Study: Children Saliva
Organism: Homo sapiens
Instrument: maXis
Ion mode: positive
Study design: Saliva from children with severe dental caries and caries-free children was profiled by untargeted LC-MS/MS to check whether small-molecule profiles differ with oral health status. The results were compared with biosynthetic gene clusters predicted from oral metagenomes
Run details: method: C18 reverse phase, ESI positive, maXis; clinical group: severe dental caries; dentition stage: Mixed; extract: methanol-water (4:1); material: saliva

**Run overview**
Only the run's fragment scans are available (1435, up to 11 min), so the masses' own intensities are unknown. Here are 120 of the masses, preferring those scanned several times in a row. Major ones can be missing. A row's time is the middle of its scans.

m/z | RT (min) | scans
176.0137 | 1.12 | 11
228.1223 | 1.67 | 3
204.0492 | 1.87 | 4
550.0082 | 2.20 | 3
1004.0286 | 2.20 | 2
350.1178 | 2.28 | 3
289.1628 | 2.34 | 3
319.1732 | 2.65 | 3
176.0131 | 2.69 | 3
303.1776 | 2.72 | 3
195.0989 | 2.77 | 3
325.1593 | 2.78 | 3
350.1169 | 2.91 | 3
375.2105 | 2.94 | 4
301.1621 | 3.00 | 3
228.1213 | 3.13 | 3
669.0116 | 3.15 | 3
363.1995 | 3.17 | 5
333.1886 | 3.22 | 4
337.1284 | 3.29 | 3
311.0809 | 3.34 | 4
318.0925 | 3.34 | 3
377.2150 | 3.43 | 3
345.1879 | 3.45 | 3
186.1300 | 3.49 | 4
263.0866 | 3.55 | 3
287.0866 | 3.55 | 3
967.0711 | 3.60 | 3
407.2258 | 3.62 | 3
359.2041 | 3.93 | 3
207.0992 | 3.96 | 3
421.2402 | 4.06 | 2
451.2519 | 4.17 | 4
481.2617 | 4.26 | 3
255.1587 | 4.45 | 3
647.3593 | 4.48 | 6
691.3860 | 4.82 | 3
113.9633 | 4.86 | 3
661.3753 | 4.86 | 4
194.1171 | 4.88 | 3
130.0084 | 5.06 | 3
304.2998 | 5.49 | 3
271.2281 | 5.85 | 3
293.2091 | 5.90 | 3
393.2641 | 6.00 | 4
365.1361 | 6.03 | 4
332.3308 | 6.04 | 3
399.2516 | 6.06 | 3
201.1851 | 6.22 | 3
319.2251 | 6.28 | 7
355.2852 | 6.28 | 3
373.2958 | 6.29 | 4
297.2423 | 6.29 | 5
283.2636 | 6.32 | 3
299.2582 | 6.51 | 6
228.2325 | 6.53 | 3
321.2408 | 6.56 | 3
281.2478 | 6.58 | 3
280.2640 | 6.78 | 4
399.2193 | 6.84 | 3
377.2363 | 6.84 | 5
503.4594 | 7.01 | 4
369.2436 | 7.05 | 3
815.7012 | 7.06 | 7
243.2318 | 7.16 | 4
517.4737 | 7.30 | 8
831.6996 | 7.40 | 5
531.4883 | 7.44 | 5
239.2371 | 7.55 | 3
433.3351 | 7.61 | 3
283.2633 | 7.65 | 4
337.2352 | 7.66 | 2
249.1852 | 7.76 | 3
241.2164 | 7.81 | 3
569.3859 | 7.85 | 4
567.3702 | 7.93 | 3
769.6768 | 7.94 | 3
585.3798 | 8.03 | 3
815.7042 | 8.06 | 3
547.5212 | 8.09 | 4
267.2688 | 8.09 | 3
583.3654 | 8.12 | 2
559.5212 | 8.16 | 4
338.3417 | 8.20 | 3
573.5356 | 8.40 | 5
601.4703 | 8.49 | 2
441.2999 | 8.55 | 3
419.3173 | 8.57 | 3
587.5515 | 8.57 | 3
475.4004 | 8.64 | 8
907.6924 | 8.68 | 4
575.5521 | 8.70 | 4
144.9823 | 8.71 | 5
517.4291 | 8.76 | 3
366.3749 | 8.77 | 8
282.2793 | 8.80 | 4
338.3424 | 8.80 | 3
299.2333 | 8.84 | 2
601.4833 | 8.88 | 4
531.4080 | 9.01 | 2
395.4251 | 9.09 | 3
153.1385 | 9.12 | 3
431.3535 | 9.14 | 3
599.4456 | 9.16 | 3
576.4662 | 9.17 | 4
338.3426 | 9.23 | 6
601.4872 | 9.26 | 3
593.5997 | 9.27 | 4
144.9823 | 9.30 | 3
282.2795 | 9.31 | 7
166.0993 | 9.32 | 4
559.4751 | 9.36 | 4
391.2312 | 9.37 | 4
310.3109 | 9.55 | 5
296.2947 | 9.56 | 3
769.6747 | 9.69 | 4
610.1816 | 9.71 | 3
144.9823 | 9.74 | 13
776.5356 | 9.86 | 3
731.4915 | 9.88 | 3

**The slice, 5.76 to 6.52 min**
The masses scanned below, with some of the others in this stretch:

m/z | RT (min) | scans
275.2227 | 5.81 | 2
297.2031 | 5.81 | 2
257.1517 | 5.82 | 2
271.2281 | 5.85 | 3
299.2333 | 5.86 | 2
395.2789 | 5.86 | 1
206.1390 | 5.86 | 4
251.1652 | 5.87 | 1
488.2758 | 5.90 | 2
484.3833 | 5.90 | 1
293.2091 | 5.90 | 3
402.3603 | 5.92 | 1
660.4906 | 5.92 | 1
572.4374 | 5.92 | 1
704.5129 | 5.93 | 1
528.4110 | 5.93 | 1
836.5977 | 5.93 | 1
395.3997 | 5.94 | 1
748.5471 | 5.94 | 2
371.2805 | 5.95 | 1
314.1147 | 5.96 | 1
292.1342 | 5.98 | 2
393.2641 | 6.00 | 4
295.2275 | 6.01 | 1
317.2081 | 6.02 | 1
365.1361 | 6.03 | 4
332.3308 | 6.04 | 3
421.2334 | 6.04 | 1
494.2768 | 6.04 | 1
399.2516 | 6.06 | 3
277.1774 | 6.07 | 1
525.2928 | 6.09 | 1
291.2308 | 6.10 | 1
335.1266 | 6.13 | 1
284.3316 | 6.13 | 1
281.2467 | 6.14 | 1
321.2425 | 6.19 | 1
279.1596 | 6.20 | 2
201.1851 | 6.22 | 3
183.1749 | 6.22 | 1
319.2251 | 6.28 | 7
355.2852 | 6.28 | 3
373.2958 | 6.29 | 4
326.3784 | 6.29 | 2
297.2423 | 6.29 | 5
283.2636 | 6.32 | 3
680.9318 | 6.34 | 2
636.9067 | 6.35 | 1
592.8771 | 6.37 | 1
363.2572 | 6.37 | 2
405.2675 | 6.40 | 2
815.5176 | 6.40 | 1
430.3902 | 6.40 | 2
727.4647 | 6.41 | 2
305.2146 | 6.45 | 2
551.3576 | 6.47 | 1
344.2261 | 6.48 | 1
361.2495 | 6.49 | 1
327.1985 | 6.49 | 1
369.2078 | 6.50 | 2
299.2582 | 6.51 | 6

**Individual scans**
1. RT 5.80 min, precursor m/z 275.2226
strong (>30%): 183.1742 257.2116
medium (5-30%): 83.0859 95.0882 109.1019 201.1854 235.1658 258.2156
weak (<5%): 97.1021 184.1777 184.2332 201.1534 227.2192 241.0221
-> [M+H]+ of MG 12:0, C15H30O4. Estimated probability 0.91.
Assigned peaks:
83.0859: C6H11+
109.1019: C8H13+
183.1742: C12H23O+ (C3H8O3 lost)
201.1854: C12H25O2+ (C3H6O2 lost)
257.2116: C15H29O3+ (H2O lost)

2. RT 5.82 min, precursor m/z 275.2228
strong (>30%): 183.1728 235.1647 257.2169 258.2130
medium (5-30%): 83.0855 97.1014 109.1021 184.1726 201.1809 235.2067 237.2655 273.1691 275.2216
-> The ion is C15H31O4+. This scan alone may not settle the call. Much of the strong signal is not assigned to this ion.

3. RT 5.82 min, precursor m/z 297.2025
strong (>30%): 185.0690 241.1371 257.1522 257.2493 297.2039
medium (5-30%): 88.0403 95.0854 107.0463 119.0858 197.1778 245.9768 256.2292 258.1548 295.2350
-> Comes out with scan 1, and together they fit one molecule, C15H30O4, as [M+H]+ there and [M+Na]+ here. So this ion is probably C15H30NaO4+.

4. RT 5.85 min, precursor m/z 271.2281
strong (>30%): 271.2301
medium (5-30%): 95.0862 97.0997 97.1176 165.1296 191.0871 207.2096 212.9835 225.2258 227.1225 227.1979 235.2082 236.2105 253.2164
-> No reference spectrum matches. Formula: undetermined. Neutral losses: H2O to 253.2164. Fragments with one fitting formula: 95.0862 C7H11+.

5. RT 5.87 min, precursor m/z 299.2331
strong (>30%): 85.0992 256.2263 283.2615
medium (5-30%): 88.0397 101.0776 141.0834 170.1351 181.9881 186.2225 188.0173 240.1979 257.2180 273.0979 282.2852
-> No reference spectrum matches. Formula: undetermined. Neutral losses: HNCO to 256.2263. Fragments with one fitting formula: 88.0397 C3H6NO2+.

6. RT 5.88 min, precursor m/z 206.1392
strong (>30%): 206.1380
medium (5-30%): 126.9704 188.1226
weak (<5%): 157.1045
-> Best ion formula, uncertain: C9H20NO4+.

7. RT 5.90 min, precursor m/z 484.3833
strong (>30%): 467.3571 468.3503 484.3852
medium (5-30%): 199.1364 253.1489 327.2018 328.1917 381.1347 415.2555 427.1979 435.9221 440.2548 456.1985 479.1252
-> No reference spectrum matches. Candidate ion formulas, none certain: C28H54NO3S+ 0.09. Neutral losses: NH3 to 467.3571.

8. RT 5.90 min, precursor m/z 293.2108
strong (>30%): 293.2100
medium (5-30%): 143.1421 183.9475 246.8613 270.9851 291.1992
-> Best ion formula, uncertain: C16H30NaO3+. This ion alone may not settle the call.

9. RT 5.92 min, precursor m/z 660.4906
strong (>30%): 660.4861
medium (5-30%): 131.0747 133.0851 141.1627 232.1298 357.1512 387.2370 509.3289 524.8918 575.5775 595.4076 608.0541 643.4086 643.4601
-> Best ion formula, uncertain: C32H70NO12+.

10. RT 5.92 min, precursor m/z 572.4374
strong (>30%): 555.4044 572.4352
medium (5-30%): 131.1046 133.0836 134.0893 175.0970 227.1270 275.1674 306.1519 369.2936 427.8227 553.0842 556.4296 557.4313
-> Best ion formula, uncertain: C28H62NO10+. The call may need more than this one scan.

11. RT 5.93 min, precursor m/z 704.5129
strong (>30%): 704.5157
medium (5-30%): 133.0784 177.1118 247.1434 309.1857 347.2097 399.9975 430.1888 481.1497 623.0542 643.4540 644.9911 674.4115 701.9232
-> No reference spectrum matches. Candidate ion formulas, none certain: C33H76N3O8P2+ 0.14.

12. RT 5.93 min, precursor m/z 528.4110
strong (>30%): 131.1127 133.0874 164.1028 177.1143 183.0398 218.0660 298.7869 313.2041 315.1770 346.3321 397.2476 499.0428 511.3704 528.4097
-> Best ion formula, uncertain: C26H58NO9+.

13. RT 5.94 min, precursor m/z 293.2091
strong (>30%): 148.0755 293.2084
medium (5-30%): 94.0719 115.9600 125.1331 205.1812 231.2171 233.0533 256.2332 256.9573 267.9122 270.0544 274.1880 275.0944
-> Best ion formula, uncertain: C16H30NaO3+. This ion alone may not settle the call. Much of the strong signal is not assigned to this ion.

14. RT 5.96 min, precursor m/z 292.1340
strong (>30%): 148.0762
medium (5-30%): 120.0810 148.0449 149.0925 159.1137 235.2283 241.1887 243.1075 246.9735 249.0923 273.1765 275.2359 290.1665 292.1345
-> Best ion formula, uncertain: C19H18NO2+. Estimated probability 0.68.
Assigned peaks:
120.0810: C8H10N+
148.0762: C9H10NO+
249.0923: C17H13O2+ (C2H5N lost)
292.1345: C19H18NO2+ precursor

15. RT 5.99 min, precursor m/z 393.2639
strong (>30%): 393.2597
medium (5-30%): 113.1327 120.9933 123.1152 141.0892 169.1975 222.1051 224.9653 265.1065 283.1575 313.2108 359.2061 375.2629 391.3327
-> Best ion formula, uncertain: C21H38NaO5+. This ion alone may not settle the call.

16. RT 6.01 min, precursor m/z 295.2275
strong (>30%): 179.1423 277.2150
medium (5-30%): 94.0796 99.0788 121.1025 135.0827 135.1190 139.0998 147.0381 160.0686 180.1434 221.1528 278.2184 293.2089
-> C18H31O3+; most likely C18H30O3 as [M+H]+. No structure assigned. Estimated probability 0.91.
Assigned peaks:
179.1423: C12H19O+
221.1528: C14H21O2+ (C4H10O lost)
277.2150: C18H29O2+ (H2O lost)

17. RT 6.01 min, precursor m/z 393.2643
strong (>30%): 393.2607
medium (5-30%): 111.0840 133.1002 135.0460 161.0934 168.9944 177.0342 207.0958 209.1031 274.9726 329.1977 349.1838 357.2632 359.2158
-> Best ion formula, uncertain: C23H37O5+.

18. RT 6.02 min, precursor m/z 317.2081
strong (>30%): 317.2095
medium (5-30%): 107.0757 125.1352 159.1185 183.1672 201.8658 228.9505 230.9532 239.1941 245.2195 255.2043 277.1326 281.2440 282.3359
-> Elutes with scan 16, and together they fit one molecule, C18H30O3, as [M+H]+ there and [M+Na]+ here. So this ion is probably C18H30NaO3+.

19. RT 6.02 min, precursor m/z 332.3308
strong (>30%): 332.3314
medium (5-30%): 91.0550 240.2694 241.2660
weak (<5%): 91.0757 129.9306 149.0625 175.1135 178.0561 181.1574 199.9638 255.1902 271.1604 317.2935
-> [M]+ of C23H42N: Benzyl-dimethyl-tetradecylammonium, CCCCCCCCCCCCCC[N+](C)(C)Cc1ccccc1, or an isomer much like it.

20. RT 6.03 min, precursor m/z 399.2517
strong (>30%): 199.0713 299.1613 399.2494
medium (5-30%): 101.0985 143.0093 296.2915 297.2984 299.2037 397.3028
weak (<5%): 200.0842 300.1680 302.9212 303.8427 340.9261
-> The ion is C18H40O7P+.

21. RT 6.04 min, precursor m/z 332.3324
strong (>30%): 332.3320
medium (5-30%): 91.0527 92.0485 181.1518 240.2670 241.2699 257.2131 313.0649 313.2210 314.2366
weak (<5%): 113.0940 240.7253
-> [M]+ of C23H42N; a weak lead is Benzyl-dimethyl-tetradecylammonium, CCCCCCCCCCCCCC[N+](C)(C)Cc1ccccc1 or something close to it.

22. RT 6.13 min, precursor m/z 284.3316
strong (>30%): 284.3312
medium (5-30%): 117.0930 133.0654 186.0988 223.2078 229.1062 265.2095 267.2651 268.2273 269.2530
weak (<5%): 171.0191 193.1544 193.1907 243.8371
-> Best ion formula, uncertain: C19H42N+.

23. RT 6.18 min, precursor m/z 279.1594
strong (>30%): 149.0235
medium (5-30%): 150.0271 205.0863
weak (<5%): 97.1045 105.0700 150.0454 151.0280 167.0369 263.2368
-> The ion is C16H23O4+. Estimated probability 1.00. Likely class: Benzene and substituted derivatives.
Assigned peaks:
149.0235: C8H5O3+
205.0863: C12H13O3+ (C4H10O lost)

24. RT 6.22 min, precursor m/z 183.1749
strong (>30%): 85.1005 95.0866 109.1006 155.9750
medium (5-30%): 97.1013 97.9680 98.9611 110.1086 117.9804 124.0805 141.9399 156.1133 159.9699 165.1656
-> C12H23O+; most likely C12H22O as [M+H]+. No structure assigned. Estimated probability 0.90.
Assigned peaks:
85.1005: C6H13+ (C6H10O lost)
95.0866: C7H11+ (C5H12O lost)
97.1013: C7H13+ (C5H10O lost)
109.1006: C8H13+ (C4H10O lost)
Chance of each structure for C12H22O [M+H]+:
Geosmin, CC1CCCC2(C)CCCCC12O, p=0.38
6,10-dimethylbicyclo[4.4.0]decan-3-ol, CC1CCCC2(C)CCC(O)CC12, p=0.09
none of these, p=0.53

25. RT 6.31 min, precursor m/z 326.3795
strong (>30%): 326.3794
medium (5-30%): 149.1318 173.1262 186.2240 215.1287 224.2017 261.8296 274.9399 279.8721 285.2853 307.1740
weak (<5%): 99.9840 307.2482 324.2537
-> Best ion formula, uncertain: C22H48N+. This scan alone may not settle the call.

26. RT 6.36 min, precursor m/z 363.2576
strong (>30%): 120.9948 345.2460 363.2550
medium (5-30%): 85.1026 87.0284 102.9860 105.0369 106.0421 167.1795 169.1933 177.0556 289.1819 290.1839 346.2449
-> C19H39O4S+; most likely C19H38O4S as [M+H]+. No structure assigned. Estimated probability 0.83.
Assigned peaks:
105.0369: C4H9OS+
120.9948: C3H5O3S+
167.1795: C12H23+
289.1819: C15H29O3S+ (C4H10O lost)
345.2460: C19H37O3S+ (H2O lost)
363.2550: C19H39O4S+ precursor

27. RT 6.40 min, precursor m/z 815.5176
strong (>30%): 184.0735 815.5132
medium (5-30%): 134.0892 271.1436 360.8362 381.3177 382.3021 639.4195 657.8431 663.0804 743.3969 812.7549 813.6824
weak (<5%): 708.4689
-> A weak lead: PS 36:5;O, C42H72NO11P, [M+NH4]+. Estimated probability 0.58.
Assigned peaks:
184.0735: C5H15NO4P+
815.5132: C42H76N2O11P+ precursor

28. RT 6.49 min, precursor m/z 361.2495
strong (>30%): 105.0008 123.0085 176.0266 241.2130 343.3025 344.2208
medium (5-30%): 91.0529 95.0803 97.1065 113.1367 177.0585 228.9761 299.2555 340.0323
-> Best ion formula, uncertain: C21H33N2O3+. Much of the strong signal is not assigned to this ion.

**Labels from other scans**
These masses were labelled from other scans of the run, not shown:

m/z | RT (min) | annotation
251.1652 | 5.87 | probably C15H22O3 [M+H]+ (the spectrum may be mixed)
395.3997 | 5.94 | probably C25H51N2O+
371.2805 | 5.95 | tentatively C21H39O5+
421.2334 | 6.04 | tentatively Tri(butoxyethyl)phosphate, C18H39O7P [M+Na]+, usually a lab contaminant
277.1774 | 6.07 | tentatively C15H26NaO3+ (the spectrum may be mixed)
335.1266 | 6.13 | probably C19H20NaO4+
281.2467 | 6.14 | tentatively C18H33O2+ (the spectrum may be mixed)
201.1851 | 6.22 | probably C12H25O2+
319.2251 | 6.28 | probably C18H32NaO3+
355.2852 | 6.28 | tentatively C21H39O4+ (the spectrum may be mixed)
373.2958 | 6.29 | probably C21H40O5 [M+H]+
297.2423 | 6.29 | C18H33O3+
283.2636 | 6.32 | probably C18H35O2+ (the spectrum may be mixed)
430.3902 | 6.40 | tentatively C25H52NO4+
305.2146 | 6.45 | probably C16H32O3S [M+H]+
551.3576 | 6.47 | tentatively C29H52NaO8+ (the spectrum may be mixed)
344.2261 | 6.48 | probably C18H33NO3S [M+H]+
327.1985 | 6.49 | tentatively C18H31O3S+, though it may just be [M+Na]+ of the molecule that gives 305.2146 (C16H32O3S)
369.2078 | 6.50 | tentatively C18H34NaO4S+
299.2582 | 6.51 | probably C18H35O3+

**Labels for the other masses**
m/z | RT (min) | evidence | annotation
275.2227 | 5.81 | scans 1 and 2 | MG 12:0, C15H30O4 [M+H]+
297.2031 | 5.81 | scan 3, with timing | probably [M+Na]+ of the molecule that gives 275.2227 (MG 12:0)
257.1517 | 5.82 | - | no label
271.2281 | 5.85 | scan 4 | no label
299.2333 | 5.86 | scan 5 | no label
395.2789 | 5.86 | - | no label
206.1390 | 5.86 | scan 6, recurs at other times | tentatively C9H20NO4+ (perhaps background, or a peak's tail)
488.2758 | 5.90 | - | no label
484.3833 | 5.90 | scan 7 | no label
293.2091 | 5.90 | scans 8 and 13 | tentatively C16H30NaO3+
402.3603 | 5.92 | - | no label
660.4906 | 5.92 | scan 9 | tentatively C32H70NO12+
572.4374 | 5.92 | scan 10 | tentatively C28H62NO10+
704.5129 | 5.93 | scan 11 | no label
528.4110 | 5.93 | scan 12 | tentatively C26H58NO9+
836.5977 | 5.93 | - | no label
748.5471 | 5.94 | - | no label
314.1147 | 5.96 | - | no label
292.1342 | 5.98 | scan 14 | tentatively C19H18NO2+
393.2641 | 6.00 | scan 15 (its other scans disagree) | tentatively C21H38NaO5+
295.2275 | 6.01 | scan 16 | probably C18H30O3 [M+H]+
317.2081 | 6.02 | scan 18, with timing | probably [M+Na]+ of the molecule that gives 295.2275 (C18H30O3)
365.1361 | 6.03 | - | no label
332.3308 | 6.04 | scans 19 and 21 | likely Benzyl-dimethyl-tetradecylammonium or an isomer, C23H42N [M]+, usually a lab contaminant
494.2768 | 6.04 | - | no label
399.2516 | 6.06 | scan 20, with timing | probably [M+H]+ of the molecule that gives 421.2334 (tentatively Tri(butoxyethyl)phosphate), usually a lab contaminant
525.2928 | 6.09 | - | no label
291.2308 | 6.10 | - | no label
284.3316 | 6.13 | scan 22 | tentatively C19H42N+
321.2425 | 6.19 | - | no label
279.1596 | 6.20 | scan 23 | C16H23O4+
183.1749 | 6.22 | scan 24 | probably C12H22O [M+H]+
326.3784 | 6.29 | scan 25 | tentatively C22H48N+
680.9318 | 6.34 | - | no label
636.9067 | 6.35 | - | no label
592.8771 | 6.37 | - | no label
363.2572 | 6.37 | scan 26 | probably C19H38O4S [M+H]+
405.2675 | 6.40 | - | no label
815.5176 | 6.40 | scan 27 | tentatively PS 36:5;O, C42H72NO11P [M+NH4]+
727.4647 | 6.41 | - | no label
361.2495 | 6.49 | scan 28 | tentatively C21H33N2O3+ (the spectrum may be mixed)

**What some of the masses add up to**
- At 5.81 min, 2 masses probably come from one molecule, MG 12:0 (C15H30O4): 275.2227 [M+H]+ and 297.2031 [M+Na]+.
- At 6.01 min, 2 masses probably come from one molecule, C18H30O3: 295.2275 [M+H]+ and 317.2081 [M+Na]+.
- At 6.04 min, 2 masses probably come from one molecule, tentatively Tri(butoxyethyl)phosphate (C18H39O7P), usually a lab contaminant: 421.2334 [M+Na]+ and 399.2516 [M+H]+.